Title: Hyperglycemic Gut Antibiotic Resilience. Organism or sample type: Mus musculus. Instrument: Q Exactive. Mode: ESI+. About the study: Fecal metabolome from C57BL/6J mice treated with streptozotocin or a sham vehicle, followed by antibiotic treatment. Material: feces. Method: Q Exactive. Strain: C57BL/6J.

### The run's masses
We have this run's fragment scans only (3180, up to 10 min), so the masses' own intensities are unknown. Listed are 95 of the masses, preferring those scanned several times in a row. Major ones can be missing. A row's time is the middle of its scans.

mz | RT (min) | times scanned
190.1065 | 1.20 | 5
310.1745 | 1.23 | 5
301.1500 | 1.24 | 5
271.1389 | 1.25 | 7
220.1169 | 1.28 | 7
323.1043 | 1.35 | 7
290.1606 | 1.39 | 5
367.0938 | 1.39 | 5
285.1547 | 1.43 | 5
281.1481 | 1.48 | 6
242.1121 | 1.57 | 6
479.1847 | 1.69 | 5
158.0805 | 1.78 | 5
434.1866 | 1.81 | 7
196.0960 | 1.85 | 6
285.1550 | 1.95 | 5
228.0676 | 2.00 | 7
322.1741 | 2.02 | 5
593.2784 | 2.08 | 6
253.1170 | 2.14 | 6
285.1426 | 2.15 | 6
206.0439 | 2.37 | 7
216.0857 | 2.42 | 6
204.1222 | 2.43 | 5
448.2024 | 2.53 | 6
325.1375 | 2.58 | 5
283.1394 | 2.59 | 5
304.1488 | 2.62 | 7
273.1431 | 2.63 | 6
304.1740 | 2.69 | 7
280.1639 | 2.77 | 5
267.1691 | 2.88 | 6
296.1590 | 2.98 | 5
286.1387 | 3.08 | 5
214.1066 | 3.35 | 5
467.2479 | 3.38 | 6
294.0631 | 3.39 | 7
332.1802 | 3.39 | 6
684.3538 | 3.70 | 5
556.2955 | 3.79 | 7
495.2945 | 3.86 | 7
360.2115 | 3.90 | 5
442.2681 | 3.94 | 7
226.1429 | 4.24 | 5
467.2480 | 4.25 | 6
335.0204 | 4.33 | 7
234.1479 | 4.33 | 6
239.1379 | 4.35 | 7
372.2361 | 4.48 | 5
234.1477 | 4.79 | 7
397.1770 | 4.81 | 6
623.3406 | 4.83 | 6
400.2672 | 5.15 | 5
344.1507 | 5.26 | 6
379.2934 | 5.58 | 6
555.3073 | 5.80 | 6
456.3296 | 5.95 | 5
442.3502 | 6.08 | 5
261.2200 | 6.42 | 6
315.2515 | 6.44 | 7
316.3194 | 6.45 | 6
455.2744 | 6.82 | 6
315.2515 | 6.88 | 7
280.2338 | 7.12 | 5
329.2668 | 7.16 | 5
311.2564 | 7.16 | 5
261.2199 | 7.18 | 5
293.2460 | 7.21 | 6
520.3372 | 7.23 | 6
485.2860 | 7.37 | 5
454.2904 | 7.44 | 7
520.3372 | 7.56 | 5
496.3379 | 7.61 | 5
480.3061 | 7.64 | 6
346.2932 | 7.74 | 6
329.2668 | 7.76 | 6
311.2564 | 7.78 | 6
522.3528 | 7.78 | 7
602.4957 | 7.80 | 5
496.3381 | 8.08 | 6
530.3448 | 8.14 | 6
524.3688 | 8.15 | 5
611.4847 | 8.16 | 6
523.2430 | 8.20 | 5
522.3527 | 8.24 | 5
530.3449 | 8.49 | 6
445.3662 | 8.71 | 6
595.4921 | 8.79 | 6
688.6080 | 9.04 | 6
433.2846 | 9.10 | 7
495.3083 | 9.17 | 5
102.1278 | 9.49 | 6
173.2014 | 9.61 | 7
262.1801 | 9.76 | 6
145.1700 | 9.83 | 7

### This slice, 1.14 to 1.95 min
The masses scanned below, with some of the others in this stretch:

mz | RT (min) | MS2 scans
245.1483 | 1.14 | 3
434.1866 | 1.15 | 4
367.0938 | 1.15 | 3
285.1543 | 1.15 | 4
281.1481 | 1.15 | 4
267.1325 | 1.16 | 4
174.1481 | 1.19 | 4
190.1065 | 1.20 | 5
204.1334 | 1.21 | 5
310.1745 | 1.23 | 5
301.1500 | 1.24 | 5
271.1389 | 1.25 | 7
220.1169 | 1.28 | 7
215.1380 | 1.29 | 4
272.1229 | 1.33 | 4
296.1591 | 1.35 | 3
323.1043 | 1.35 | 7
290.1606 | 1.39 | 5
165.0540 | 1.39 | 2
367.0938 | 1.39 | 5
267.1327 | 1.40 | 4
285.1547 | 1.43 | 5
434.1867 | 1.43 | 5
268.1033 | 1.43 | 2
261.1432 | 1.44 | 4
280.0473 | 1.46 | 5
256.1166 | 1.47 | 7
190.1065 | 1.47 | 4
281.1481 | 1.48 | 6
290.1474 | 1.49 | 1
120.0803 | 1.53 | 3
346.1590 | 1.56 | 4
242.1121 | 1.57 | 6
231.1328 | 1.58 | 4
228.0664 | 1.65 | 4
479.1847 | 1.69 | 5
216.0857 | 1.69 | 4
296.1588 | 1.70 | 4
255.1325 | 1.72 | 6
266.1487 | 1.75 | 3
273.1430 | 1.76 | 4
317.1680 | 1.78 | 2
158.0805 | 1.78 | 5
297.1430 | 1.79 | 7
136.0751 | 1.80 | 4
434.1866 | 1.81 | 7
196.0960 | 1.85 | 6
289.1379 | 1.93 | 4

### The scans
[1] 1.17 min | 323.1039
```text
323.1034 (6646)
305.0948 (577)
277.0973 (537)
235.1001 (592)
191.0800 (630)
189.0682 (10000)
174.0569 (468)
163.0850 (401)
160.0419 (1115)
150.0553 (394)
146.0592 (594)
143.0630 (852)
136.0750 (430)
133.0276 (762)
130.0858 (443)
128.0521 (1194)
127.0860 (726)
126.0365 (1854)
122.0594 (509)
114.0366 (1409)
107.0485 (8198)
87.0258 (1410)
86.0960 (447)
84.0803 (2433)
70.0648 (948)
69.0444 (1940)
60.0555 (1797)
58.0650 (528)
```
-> Likely formula C15H18N2O4S ([M+H]+, ion C15H19N2O4S+). Confidence 0.77.
Fragment ions:
- 58.0650 C3H8N+
- 69.0444 C3H5N2+
- 70.0648 C4H8N+
- 84.0803 C5H10N+
- 86.0960 C5H12N+
- 87.0258 C4H7S+
- 107.0485 C7H7O+
- 114.0366 C5H8NS+
- 122.0594 C7H8NO+
- 126.0365 C6H8NS+ loss of C9H11NO4
- 127.0860 C6H11N2O+ loss of C9H8O3S
- 128.0521 C6H10NS+ loss of C9H9NO4
- 130.0858 C6H12NO2+ loss of C9H7NO2S
- 133.0276 C8H5O2+ loss of C7H14N2O2S
- 136.0750 C8H10NO+ loss of C7H9NO3S
- 143.0630 C6H11N2S+ loss of C9H8O4
- 146.0592 C9H8NO+ loss of C6H11NO3S
- 160.0419 C6H10NO2S+ loss of C9H9NO2
- 163.0850 C9H11N2O+ loss of C6H8O3S
- 174.0569 C7H12NO2S+ loss of C8H7NO2
- 189.0682 C7H13N2O2S+ loss of C8H6O2
- 191.0800 C10H11N2O2+ loss of C5H8O2S
- 305.0948 C15H17N2O3S+ loss of H2O
- 323.1034 C15H19N2O4S+ precursor

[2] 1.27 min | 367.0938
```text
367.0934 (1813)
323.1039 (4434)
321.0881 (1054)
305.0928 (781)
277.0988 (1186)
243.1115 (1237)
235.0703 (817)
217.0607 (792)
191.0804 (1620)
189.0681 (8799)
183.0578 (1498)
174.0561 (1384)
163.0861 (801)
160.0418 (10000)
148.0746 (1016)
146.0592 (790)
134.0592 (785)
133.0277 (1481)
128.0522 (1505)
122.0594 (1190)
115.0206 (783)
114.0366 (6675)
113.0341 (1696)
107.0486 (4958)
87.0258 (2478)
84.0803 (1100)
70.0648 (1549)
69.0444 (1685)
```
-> Composition C16H19N2O6S+; not identified further. Confidence 0.95.
Fragment ions:
- 69.0444 C3H5N2+
- 70.0648 C4H8N+
- 84.0803 C5H10N+
- 87.0258 C4H7S+
- 107.0486 C7H7O+
- 113.0341 C4H5N2O2+
- 114.0366 C5H8NS+
- 115.0206 C5H7OS+
- 122.0594 C7H8NO+
- 128.0522 C6H10NS+
- 133.0277 C8H5O2+
- 134.0592 C8H8NO+
- 146.0592 C9H8NO+
- 148.0746 C9H10NO+
- 160.0418 C6H10NO2S+
- 163.0861 C9H11N2O+
- 183.0578 C8H11N2OS+ loss of C8H8O5
- 191.0804 C10H11N2O2+ loss of C6H8O4S
- 235.0703 C11H11N2O4+ loss of C5H8O2S
- 243.1115 C14H15N2O2+ loss of C2H4O4S
- 277.0988 C14H17N2O2S+ loss of C2H2O4
- 305.0928 C15H17N2O3S+ loss of CH2O3
- 321.0881 C15H17N2O4S+ loss of CH2O2
- 323.1039 C15H19N2O4S+ loss of CO2
- 367.0934 C16H19N2O6S+ precursor

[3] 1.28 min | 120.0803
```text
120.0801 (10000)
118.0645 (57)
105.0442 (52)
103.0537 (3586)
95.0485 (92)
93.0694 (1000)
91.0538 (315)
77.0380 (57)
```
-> Composition C8H10N+; not identified further. May be an in-source fragment. Confidence 1.00.
Fragment ions:
- 91.0538 C7H7+ loss of CH3N
- 93.0694 C7H9+ loss of HCN
- 103.0537 C8H7+ loss of NH3
- 120.0801 C8H10N+ precursor

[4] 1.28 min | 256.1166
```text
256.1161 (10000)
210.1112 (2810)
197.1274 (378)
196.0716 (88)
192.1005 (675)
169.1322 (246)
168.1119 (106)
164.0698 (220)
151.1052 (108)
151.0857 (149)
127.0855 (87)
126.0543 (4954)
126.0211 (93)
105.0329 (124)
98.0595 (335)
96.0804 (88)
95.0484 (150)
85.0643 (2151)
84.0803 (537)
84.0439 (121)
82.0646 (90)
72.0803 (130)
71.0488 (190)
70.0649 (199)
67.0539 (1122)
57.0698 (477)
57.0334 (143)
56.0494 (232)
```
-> Ion formula probably C12H18NO5+. Confidence 0.72.
Fragment ions:
- 56.0494 C3H6N+
- 57.0698 C4H9+ loss of C8H9NO5
- 67.0539 C5H7+ loss of C7H11NO5
- 70.0649 C4H8N+ loss of C8H10O5
- 84.0803 C5H10N+ loss of C7H8O5
- 85.0643 C5H9O+ loss of C7H9NO4
- 98.0595 C5H8NO+ loss of C7H10O4
- 126.0543 C6H8NO2+ loss of C6H10O3
- 164.0698 C9H10NO2+ loss of C3H8O3
- 192.1005 C11H14NO2+ loss of CH2O2 + H2O
- 210.1112 C11H16NO3+ loss of CH2O2
- 256.1161 C12H18NO5+ precursor

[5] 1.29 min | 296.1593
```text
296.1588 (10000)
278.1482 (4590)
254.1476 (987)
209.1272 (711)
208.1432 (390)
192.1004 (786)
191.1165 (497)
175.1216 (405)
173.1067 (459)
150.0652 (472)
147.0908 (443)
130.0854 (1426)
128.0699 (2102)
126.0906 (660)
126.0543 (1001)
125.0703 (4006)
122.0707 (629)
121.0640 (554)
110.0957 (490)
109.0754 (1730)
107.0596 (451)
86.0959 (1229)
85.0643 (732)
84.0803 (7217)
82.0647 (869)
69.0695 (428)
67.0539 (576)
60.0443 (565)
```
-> Composition C14H22N3O4+; not identified further. Confidence 0.93.
Fragment ions:
- 60.0443 C2H6NO+
- 67.0539 C5H7+
- 69.0695 C5H9+
- 82.0647 C5H8N+
- 84.0803 C5H10N+
- 85.0643 C5H9O+
- 86.0959 C5H12N+
- 107.0596 C6H7N2+ loss of C8H15NO4
- 109.0754 C6H9N2+ loss of C8H13NO4
- 110.0957 C7H12N+ loss of C7H10N2O4
- 121.0640 C8H9O+ loss of C6H13N3O3
- 122.0707 C6H8N3+ loss of C8H14O4
- 125.0703 C6H9N2O+ loss of C8H13NO3
- 126.0543 C6H8NO2+ loss of C8H14N2O2
- 126.0906 C7H12NO+ loss of C7H10N2O3
- 128.0699 C6H10NO2+ loss of C8H12N2O2
- 130.0854 C6H12NO2+ loss of C8H10N2O2
- 147.0908 C9H11N2+ loss of C5H11NO4
- 150.0652 C7H8N3O+ loss of C7H14O3
- 173.1067 C11H13N2+ loss of C3H9NO4
- 175.1216 C11H15N2+ loss of C3H7NO4
- 191.1165 C11H15N2O+ loss of C3H7NO3
- 192.1004 C11H14NO2+ loss of C3H8N2O2
- 208.1432 C11H18N3O+ loss of C3H4O3
- 209.1272 C11H17N2O2+ loss of C3H5NO2
- 254.1476 C12H20N3O3+ loss of C2H2O
- 278.1482 C14H20N3O3+ loss of H2O
- 296.1588 C14H22N3O4+ precursor

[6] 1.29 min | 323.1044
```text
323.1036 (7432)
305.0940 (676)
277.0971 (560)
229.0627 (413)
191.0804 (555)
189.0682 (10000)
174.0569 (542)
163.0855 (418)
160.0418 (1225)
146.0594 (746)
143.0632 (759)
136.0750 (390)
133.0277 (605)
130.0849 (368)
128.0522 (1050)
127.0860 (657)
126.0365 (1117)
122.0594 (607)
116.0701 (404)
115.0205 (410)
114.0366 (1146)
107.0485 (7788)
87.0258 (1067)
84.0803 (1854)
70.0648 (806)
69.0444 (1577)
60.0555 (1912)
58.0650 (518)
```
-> Ion formula probably C15H19N2O4S+. Confidence 0.78.
Fragment ions:
- 58.0650 C3H8N+
- 69.0444 C3H5N2+
- 70.0648 C4H8N+
- 84.0803 C5H10N+
- 87.0258 C4H7S+
- 107.0485 C7H7O+
- 114.0366 C5H8NS+
- 115.0205 C5H7OS+
- 116.0701 C5H10NO2+
- 122.0594 C7H8NO+
- 126.0365 C6H8NS+ loss of C9H11NO4
- 127.0860 C6H11N2O+ loss of C9H8O3S
- 128.0522 C6H10NS+ loss of C9H9NO4
- 133.0277 C8H5O2+ loss of C7H14N2O2S
- 143.0632 C6H11N2S+ loss of C9H8O4
- 146.0594 C9H8NO+ loss of C6H11NO3S
- 160.0418 C6H10NO2S+ loss of C9H9NO2
- 163.0855 C9H11N2O+ loss of C6H8O3S
- 174.0569 C7H12NO2S+ loss of C8H7NO2
- 189.0682 C7H13N2O2S+ loss of C8H6O2
- 191.0804 C10H11N2O2+ loss of C5H8O2S
- 229.0627 C9H13N2O3S+ loss of C6H6O
- 305.0940 C15H17N2O3S+ loss of H2O
- 323.1036 C15H19N2O4S+ precursor

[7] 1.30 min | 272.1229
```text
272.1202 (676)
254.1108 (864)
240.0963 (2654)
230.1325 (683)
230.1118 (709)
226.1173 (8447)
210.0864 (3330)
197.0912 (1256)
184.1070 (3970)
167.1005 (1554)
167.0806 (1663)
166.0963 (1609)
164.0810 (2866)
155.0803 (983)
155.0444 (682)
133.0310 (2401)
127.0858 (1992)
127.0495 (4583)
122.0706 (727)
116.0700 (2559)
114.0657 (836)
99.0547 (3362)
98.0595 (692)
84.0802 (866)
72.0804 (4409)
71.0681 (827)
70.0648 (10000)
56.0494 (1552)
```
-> Likely formula C11H17N3O5 ([M+H]+, ion C11H18N3O5+). Confidence 0.77. Likely class: Carboxylic acids and derivatives.
Fragment ions:
- 56.0494 C3H6N+
- 70.0648 C4H8N+
- 72.0804 C4H10N+
- 84.0802 C5H10N+ loss of C6H8N2O5
- 98.0595 C5H8NO+ loss of C6H10N2O4
- 99.0547 C4H7N2O+ loss of C7H11NO4
- 114.0657 C4H8N3O+ loss of C7H10O4
- 116.0700 C5H10NO2+ loss of C6H8N2O3
- 122.0706 C6H8N3+ loss of C5H10O5
- 127.0495 C5H7N2O2+ loss of C6H11NO3
- 127.0858 C6H11N2O+ loss of C5H7NO4
- 155.0444 C6H7N2O3+ loss of C5H11NO2
- 155.0803 C7H11N2O2+ loss of C4H7NO3
- 164.0810 C8H10N3O+ loss of C3H8O4
- 166.0963 C8H12N3O+ loss of C3H6O4
- 167.0806 C8H11N2O2+ loss of C3H7NO3
- 184.1070 C8H14N3O2+ loss of C3H4O3
- 197.0912 C9H13N2O3+ loss of C2H5NO2
- 210.0864 C9H12N3O3+ loss of C2H6O2
- 226.1173 C10H16N3O3+ loss of CH2O2
- 230.1118 C9H16N3O4+ loss of C2H2O
- 240.0963 C10H14N3O4+ loss of CH4O
- 272.1202 C11H18N3O5+ precursor

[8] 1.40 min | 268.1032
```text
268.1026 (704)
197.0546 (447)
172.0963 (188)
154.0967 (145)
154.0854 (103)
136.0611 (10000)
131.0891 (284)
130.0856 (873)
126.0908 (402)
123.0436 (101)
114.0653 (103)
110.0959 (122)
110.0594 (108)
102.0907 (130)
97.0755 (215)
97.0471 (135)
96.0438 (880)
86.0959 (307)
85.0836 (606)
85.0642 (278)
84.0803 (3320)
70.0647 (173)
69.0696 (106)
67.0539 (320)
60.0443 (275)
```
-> Tentatively Adenosine, Nc1ncnc2c1ncn2C1OC(CO)C(O)C1O or a related isomer (C10H13N5O4, [M+H]+). Confidence 0.61. Likely class: Purine nucleosides.
Chance of each structure for C10H13N5O4 [M+H]+:
- Adenosine, Nc1ncnc2c1ncn2C1OC(CO)C(O)C1O: 37%
- something else: 63%
Fragment ions:
- 84.0803 C5H10N+ loss of C5H4N4O4
- 96.0438 C5H6NO+ loss of C5H8N4O3
- 126.0908 C7H12NO+ loss of C3H2N4O3
- 130.0856 C6H12NO2+ loss of C4H2N4O2
- 136.0611 C5H6N5+ loss of C5H8O4
- 197.0546 C8H9N2O4+ loss of C2H5N3
- 268.1026 C10H14N5O4+ precursor

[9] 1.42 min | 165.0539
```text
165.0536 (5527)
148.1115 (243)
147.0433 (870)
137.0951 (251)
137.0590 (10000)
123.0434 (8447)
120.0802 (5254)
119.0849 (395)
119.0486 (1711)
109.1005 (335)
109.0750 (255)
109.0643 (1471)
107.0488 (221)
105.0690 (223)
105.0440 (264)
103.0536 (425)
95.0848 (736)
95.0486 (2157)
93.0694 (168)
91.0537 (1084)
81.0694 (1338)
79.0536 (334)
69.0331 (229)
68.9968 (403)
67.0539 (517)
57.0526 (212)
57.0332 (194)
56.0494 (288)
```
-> Losses from the precursor: CO to 137.0590, C2H2O to 123.0434, CH2O2 to 119.0486, C2H2O3 to 91.0537. By mass alone: 123.0434 C7H7O2+, 109.0643 C7H9O+, 95.0486 C6H7O+, 91.0537 C7H7+, 67.0539 C5H7+.

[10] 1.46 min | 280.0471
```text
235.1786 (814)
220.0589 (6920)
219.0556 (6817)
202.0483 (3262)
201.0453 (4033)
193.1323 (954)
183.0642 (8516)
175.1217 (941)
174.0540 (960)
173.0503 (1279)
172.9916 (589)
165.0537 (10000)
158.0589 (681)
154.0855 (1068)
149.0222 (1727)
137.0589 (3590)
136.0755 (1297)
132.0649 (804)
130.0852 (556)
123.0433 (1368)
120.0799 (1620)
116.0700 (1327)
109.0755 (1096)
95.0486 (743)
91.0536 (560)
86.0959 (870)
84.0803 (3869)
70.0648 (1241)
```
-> Ion formula probably C9H14NO7S+. Confidence 0.54.
Fragment ions:
- 91.0536 C7H7+ loss of C2H7NO7S
- 95.0486 C6H7O+ loss of C3H7NO6S
- 123.0433 C7H7O2+ loss of C2H7NO5S
- 137.0589 C8H9O2+ loss of CH5NO5S
- 149.0222 C8H5O3+
- 154.0855 C8H12NO2+ loss of CH2O5S
- 183.0642 C9H11O4+ loss of H3NO3S

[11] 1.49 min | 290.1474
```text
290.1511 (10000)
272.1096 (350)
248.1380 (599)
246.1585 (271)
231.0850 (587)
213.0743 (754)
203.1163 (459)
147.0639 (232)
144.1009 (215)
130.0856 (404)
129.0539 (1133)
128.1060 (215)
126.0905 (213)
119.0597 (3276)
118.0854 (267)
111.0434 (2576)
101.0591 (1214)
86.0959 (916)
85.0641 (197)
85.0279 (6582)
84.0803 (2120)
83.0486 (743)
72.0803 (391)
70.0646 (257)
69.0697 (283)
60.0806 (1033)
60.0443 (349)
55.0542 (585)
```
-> Candidate ion formulas, none certain: C15H20N3O3+ 0.26. By mass alone: 130.0856 C6H12NO2+, 129.0539 C6H9O3+, 119.0597 C7H7N2+, 111.0434 C6H7O2+, 101.0591 C5H9O2+, 86.0959 C5H12N+, 85.0279 C4H5O2+, 84.0803 C5H10N+, 83.0486 C5H7O+, 72.0803 C4H10N+, 60.0806 C3H10N+, 60.0443 C2H6NO+, 55.0542 C4H7+. Often a marker: 85.0279 (the acylcarnitine marker), 84.0803 (lysine or pipecolate immonium); isomers are possible.

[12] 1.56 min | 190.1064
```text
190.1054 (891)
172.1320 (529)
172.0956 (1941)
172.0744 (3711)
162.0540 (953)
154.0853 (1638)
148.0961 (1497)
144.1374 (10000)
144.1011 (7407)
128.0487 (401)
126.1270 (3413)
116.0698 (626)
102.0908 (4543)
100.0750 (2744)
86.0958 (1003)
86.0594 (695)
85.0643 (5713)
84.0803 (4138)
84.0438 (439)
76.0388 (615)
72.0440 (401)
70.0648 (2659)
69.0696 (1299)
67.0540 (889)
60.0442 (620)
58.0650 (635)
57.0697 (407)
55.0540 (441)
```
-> Composition C8H16NO4+; not identified further. Confidence 1.00.
Fragment ions:
- 55.0540 C4H7+ loss of C4H9NO4
- 57.0697 C4H9+ loss of C4H7NO4
- 58.0650 C3H8N+ loss of C5H8O4
- 60.0442 C2H6NO+ loss of C6H10O3
- 67.0540 C5H7+ loss of C3H9NO4
- 69.0696 C5H9+ loss of C3H7NO4
- 70.0648 C4H8N+ loss of C4H8O4
- 72.0440 C3H6NO+ loss of C5H10O3
- 76.0388 C2H6NO2+ loss of C6H10O2
- 84.0438 C4H6NO+ loss of C4H10O3
- 84.0803 C5H10N+ loss of C3H6O4
- 85.0643 C5H9O+ loss of C3H7NO3
- 86.0594 C4H8NO+ loss of C4H8O3
- 86.0958 C5H12N+ loss of C3H4O4
- 100.0750 C5H10NO+ loss of C3H6O3
- 102.0908 C5H12NO+ loss of C3H4O3
- 116.0698 C5H10NO2+ loss of C3H6O2
- 144.1011 C7H14NO2+ loss of CH2O2
- 148.0961 C6H14NO3+ loss of C2H2O
- 154.0853 C8H12NO2+ loss of 2 H2O
- 172.0956 C8H14NO3+ loss of H2O
- 190.1054 C8H16NO4+ precursor

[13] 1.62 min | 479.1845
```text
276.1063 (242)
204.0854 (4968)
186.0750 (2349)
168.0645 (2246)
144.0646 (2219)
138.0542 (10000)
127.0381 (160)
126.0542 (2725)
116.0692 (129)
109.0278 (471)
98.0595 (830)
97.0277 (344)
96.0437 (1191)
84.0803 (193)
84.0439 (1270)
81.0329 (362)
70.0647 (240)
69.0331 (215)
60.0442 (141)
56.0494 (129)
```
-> [M+H-H2O]+ of C19H32N2O13; probably (NAG)(NAM)-None, CC(=O)NC1C(OC2C(CO)OC(O)C(NC(C)=O)C2OC(C)C(=O)O)OC(CO)C(O)C1O or a near isomer. Confidence 0.82. Likely class: Organooxygen compounds.
Chance of each structure:
- (NAG)(NAM)-None, CC(=O)NC1C(OC2C(CO)OC(O)C(NC(C)=O)C2OC(C)C(=O)O)OC(CO)C(O)C1O as [M+H-H2O]+: 48%
- (NAG)(anNAM)-None, CC(=O)NC1C(OC2C3COC(O3)C(NC(C)=O)C2OC(C)C(=O)O)OC(CO)C(O)C1O as [M+H]+: 7%
- beta-MurNAc-(1->4)-GlcpNAc, CC(=O)NC1C(O)OC(CO)C(OC2OC(CO)C(O)C(OC(C)C(=O)O)C2NC(C)=O)C1O as [M+H-H2O]+: 7%
- CC(=O)NC1C(OC(=O)C(C)OC2C(O)C(CO)OC(O)C2NC(C)=O)OC(CO)C(O)C1O as [M+H-H2O]+: 3%
- something else: 35%
Fragment ions:
- 84.0439 C4H6NO+
- 96.0437 C5H6NO+
- 98.0595 C5H8NO+
- 109.0278 C6H5O2+
- 126.0542 C6H8NO2+
- 138.0542 C7H8NO2+
- 144.0646 C6H10NO3+
- 168.0645 C8H10NO3+
- 186.0750 C8H12NO4+
- 204.0854 C8H14NO5+

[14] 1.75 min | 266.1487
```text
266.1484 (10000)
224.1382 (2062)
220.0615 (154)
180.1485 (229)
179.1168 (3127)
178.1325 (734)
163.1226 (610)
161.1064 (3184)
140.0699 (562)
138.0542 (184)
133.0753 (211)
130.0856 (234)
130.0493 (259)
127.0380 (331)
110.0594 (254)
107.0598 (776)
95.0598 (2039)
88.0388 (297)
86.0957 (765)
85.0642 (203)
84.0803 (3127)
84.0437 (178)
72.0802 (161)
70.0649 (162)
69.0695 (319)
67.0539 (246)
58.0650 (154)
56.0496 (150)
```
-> Likely formula C13H19N3O3 ([M+H]+, ion C13H20N3O3+). Confidence 0.89.
Fragment ions:
- 56.0496 C3H6N+
- 58.0650 C3H8N+
- 67.0539 C5H7+ loss of C8H13N3O3
- 69.0695 C5H9+ loss of C8H11N3O3
- 70.0649 C4H8N+ loss of C9H12N2O3
- 72.0802 C4H10N+ loss of C9H10N2O3
- 84.0437 C4H6NO+ loss of C9H14N2O2
- 84.0803 C5H10N+ loss of C8H10N2O3
- 85.0642 C5H9O+ loss of C8H11N3O2
- 86.0957 C5H12N+ loss of C8H8N2O3
- 88.0388 C3H6NO2+ loss of C10H14N2O
- 95.0598 C5H7N2+ loss of C8H13NO3
- 107.0598 C6H7N2+ loss of C7H13NO3
- 110.0594 C6H8NO+ loss of C7H12N2O2
- 127.0380 C6H7O3+ loss of C7H13N3
- 130.0493 C5H8NO3+ loss of C8H12N2
- 130.0856 C6H12NO2+ loss of C7H8N2O
- 133.0753 C8H9N2+ loss of C5H11NO3
- 138.0542 C7H8NO2+ loss of C6H12N2O
- 140.0699 C7H10NO2+ loss of C6H10N2O
- 161.1064 C10H13N2+ loss of C3H7NO3
- 163.1226 C10H15N2+ loss of C3H5NO3
- 178.1325 C10H16N3+ loss of C3H4O3
- 179.1168 C10H15N2O+ loss of C3H5NO2
- 180.1485 C10H18N3+ loss of C3H2O3
- 224.1382 C11H18N3O2+ loss of C2H2O
- 266.1484 C13H20N3O3+ precursor

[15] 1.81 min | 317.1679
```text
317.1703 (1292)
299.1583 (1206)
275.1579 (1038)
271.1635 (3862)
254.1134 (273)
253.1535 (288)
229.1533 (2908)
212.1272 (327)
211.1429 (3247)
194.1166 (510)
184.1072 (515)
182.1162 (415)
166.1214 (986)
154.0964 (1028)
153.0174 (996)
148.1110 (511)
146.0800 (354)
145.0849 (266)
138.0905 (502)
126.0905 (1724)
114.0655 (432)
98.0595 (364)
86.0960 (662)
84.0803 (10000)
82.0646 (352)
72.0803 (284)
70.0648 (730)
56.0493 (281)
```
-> Ion formula probably C14H25N2O6+. Confidence 0.72.
Fragment ions:
- 70.0648 C4H8N+
- 84.0803 C5H10N+
- 86.0960 C5H12N+
- 126.0905 C7H12NO+ loss of C7H13NO5
- 138.0905 C8H12NO+ loss of C6H13NO5
- 148.1110 C10H14N+ loss of C4H11NO6
- 153.0174 C7H5O4+
- 166.1214 C10H16NO+ loss of C4H9NO5
- 182.1162 C10H16NO2+ loss of C4H9NO4
- 194.1166 C11H16NO2+ loss of C3H9NO4
- 211.1429 C11H19N2O2+ loss of C3H6O4
- 229.1533 C11H21N2O3+ loss of C3H4O3
- 271.1635 C13H23N2O4+ loss of CH2O2
- 275.1579 C12H23N2O5+ loss of C2H2O
- 299.1583 C14H23N2O5+ loss of H2O
- 317.1703 C14H25N2O6+ precursor

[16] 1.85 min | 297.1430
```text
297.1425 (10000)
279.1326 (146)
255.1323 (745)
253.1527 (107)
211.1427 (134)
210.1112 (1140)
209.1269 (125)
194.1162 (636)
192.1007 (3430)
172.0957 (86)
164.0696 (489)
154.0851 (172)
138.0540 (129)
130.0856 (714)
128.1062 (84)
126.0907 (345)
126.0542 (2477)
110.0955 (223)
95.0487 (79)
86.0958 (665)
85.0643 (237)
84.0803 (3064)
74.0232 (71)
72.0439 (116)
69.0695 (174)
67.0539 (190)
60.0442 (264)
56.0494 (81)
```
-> Likely formula C14H20N2O5 ([M+H]+, ion C14H21N2O5+). Confidence 0.96. Likely class: Carboxylic acids and derivatives.
Chance of each structure for C14H20N2O5 [M+H]+:
- CC(=O)NC(CCCCn1cc(O)c(=O)cc1C)C(=O)O (in silico): 7%
- CC(=O)NC(CCCCn1ccc(=O)c(O)c1C)C(=O)O (in silico): 5%
- CC(=O)NC(CCCCNCC(=O)c1ccco1)C(=O)O (in silico): 4%
- something else: 84%
Fragment ions:
- 60.0442 C2H6NO+
- 67.0539 C5H7+
- 69.0695 C5H9+
- 84.0803 C5H10N+
- 85.0643 C5H9O+
- 86.0958 C5H12N+
- 110.0955 C7H12N+ loss of C7H9NO5
- 126.0542 C6H8NO2+ loss of C8H13NO3
- 126.0907 C7H12NO+ loss of C7H9NO4
- 130.0856 C6H12NO2+ loss of C8H9NO3
- 154.0851 C8H12NO2+ loss of C6H9NO3
- 164.0696 C9H10NO2+ loss of C5H11NO3
- 192.1007 C11H14NO2+ loss of C3H7NO3
- 194.1162 C11H16NO2+ loss of C3H5NO3
- 210.1112 C11H16NO3+ loss of C3H5NO2
- 255.1323 C12H19N2O4+ loss of C2H2O
- 279.1326 C14H19N2O4+ loss of H2O
- 297.1425 C14H21N2O5+ precursor

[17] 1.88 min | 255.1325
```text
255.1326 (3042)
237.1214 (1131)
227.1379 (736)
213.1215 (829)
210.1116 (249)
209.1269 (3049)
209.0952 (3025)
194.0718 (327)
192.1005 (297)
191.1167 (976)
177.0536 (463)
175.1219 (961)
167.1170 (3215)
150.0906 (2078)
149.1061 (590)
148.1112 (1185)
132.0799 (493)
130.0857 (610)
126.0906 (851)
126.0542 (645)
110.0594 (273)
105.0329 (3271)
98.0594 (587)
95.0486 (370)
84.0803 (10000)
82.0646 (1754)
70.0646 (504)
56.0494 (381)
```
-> Composition C12H19N2O4+; not identified further. Confidence 0.97. Likely class: Carboxylic acids and derivatives. May be an in-source fragment.
Fragment ions:
- 70.0646 C4H8N+ loss of C8H11NO4
- 82.0646 C5H8N+ loss of C7H11NO4
- 84.0803 C5H10N+ loss of C7H9NO4
- 98.0594 C5H8NO+ loss of C7H11NO3
- 105.0329 C7H5O+ loss of C5H14N2O3
- 126.0542 C6H8NO2+ loss of C6H11NO2
- 126.0906 C7H12NO+ loss of C5H7NO3
- 130.0857 C6H12NO2+ loss of C6H7NO2
- 132.0799 C9H10N+ loss of C3H9NO4
- 148.1112 C10H14N+ loss of C2H5NO4
- 149.1061 C9H13N2+ loss of C3H6O4
- 150.0906 C9H12NO+ loss of C3H7NO3
- 167.1170 C9H15N2O+ loss of C3H4O3
- 175.1219 C11H15N2+ loss of CH4O4
- 177.0536 C10H9O3+
- 191.1167 C11H15N2O+ loss of CH2O2 + H2O
- 209.1269 C11H17N2O2+ loss of CH2O2
- 213.1215 C10H17N2O3+ loss of C2H2O
- 227.1379 C11H19N2O3+ loss of CO
- 237.1214 C12H17N2O3+ loss of H2O
- 255.1326 C12H19N2O4+ precursor

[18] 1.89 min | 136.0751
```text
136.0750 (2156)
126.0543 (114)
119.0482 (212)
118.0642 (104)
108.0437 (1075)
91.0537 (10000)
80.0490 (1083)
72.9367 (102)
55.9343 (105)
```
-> Composition C8H10NO+; not identified further. Confidence 1.00. Likely class: Benzene and substituted derivatives.
Fragment ions:
- 80.0490 C5H6N+ loss of C3H4O
- 91.0537 C7H7+ loss of CH3NO
- 108.0437 C6H6NO+ loss of C2H4
- 136.0750 C8H10NO+ precursor

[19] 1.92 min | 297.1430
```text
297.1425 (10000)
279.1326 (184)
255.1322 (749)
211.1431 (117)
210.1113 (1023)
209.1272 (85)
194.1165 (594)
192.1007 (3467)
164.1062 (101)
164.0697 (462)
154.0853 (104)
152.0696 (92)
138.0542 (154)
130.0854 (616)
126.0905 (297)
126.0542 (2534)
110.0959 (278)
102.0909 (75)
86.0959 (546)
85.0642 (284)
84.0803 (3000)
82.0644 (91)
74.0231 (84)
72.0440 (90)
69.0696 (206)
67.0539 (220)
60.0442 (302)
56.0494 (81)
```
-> Composition C14H21N2O5+; not identified further. Confidence 0.99.
Fragment ions:
- 60.0442 C2H6NO+
- 67.0539 C5H7+
- 69.0696 C5H9+
- 84.0803 C5H10N+
- 85.0642 C5H9O+
- 86.0959 C5H12N+
- 110.0959 C7H12N+ loss of C7H9NO5
- 126.0542 C6H8NO2+ loss of C8H13NO3
- 126.0905 C7H12NO+ loss of C7H9NO4
- 130.0854 C6H12NO2+ loss of C8H9NO3
- 138.0542 C7H8NO2+ loss of C7H13NO3
- 164.0697 C9H10NO2+ loss of C5H11NO3
- 192.1007 C11H14NO2+ loss of C3H7NO3
- 194.1165 C11H16NO2+ loss of C3H5NO3
- 210.1113 C11H16NO3+ loss of C3H5NO2
- 255.1322 C12H19N2O4+ loss of C2H2O
- 279.1326 C14H19N2O4+ loss of H2O
- 297.1425 C14H21N2O5+ precursor

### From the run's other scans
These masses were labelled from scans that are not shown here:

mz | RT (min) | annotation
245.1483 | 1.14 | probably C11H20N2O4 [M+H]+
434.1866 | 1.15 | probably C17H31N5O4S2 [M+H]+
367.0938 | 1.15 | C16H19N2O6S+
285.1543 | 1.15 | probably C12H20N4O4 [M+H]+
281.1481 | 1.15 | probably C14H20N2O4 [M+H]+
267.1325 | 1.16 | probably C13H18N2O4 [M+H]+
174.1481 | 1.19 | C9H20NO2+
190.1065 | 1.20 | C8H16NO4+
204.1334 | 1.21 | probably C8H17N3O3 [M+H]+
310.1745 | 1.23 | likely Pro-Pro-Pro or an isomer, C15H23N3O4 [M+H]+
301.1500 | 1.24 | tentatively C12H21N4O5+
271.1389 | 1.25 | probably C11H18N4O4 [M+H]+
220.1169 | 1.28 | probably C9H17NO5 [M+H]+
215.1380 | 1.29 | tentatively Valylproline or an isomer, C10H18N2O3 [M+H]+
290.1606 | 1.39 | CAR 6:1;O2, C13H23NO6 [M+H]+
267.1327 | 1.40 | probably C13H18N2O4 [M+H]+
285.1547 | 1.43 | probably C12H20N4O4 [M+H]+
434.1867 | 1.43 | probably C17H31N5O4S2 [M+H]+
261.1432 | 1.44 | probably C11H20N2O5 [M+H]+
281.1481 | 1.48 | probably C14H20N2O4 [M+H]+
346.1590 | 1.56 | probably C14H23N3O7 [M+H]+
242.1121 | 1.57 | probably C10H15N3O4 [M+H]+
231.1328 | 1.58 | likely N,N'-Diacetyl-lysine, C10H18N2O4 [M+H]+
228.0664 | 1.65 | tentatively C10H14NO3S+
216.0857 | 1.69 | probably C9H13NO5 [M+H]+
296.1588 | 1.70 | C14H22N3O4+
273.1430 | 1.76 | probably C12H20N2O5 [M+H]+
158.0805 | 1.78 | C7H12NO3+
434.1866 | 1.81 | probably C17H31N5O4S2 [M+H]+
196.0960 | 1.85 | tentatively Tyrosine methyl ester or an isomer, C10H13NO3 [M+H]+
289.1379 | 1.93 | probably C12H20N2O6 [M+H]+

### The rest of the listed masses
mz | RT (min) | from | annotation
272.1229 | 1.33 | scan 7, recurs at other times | probably C11H17N3O5 [M+H]+ (perhaps background, or a peak's tail)
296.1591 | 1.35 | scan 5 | C14H22N3O4+
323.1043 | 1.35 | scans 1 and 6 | probably C15H18N2O4S [M+H]+
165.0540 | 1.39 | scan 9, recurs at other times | unlabelled (perhaps background, or a peak's tail)
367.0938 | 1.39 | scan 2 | C16H19N2O6S+
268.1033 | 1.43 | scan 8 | tentatively Adenosine or an isomer, C10H13N5O4 [M+H]+
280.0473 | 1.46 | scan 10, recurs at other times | tentatively C9H14NO7S+ (perhaps background, or a peak's tail)
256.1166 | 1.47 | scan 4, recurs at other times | tentatively C12H18NO5+ (perhaps background, or a peak's tail)
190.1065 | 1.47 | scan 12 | C8H16NO4+
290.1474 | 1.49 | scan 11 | unlabelled
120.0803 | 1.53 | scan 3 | C8H10N+
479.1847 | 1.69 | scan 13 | likely (NAG)(NAM)-None or an isomer, C19H32N2O13 [M+H-H2O]+
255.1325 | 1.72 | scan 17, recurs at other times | C12H19N2O4+ (perhaps background, or a peak's tail)
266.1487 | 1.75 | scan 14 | probably C13H19N3O3 [M+H]+
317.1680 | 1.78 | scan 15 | tentatively C14H25N2O6+
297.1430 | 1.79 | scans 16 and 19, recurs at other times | probably C14H20N2O5 [M+H]+ (perhaps background, or a peak's tail)
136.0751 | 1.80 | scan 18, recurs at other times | C8H10NO+ (perhaps background, or a peak's tail)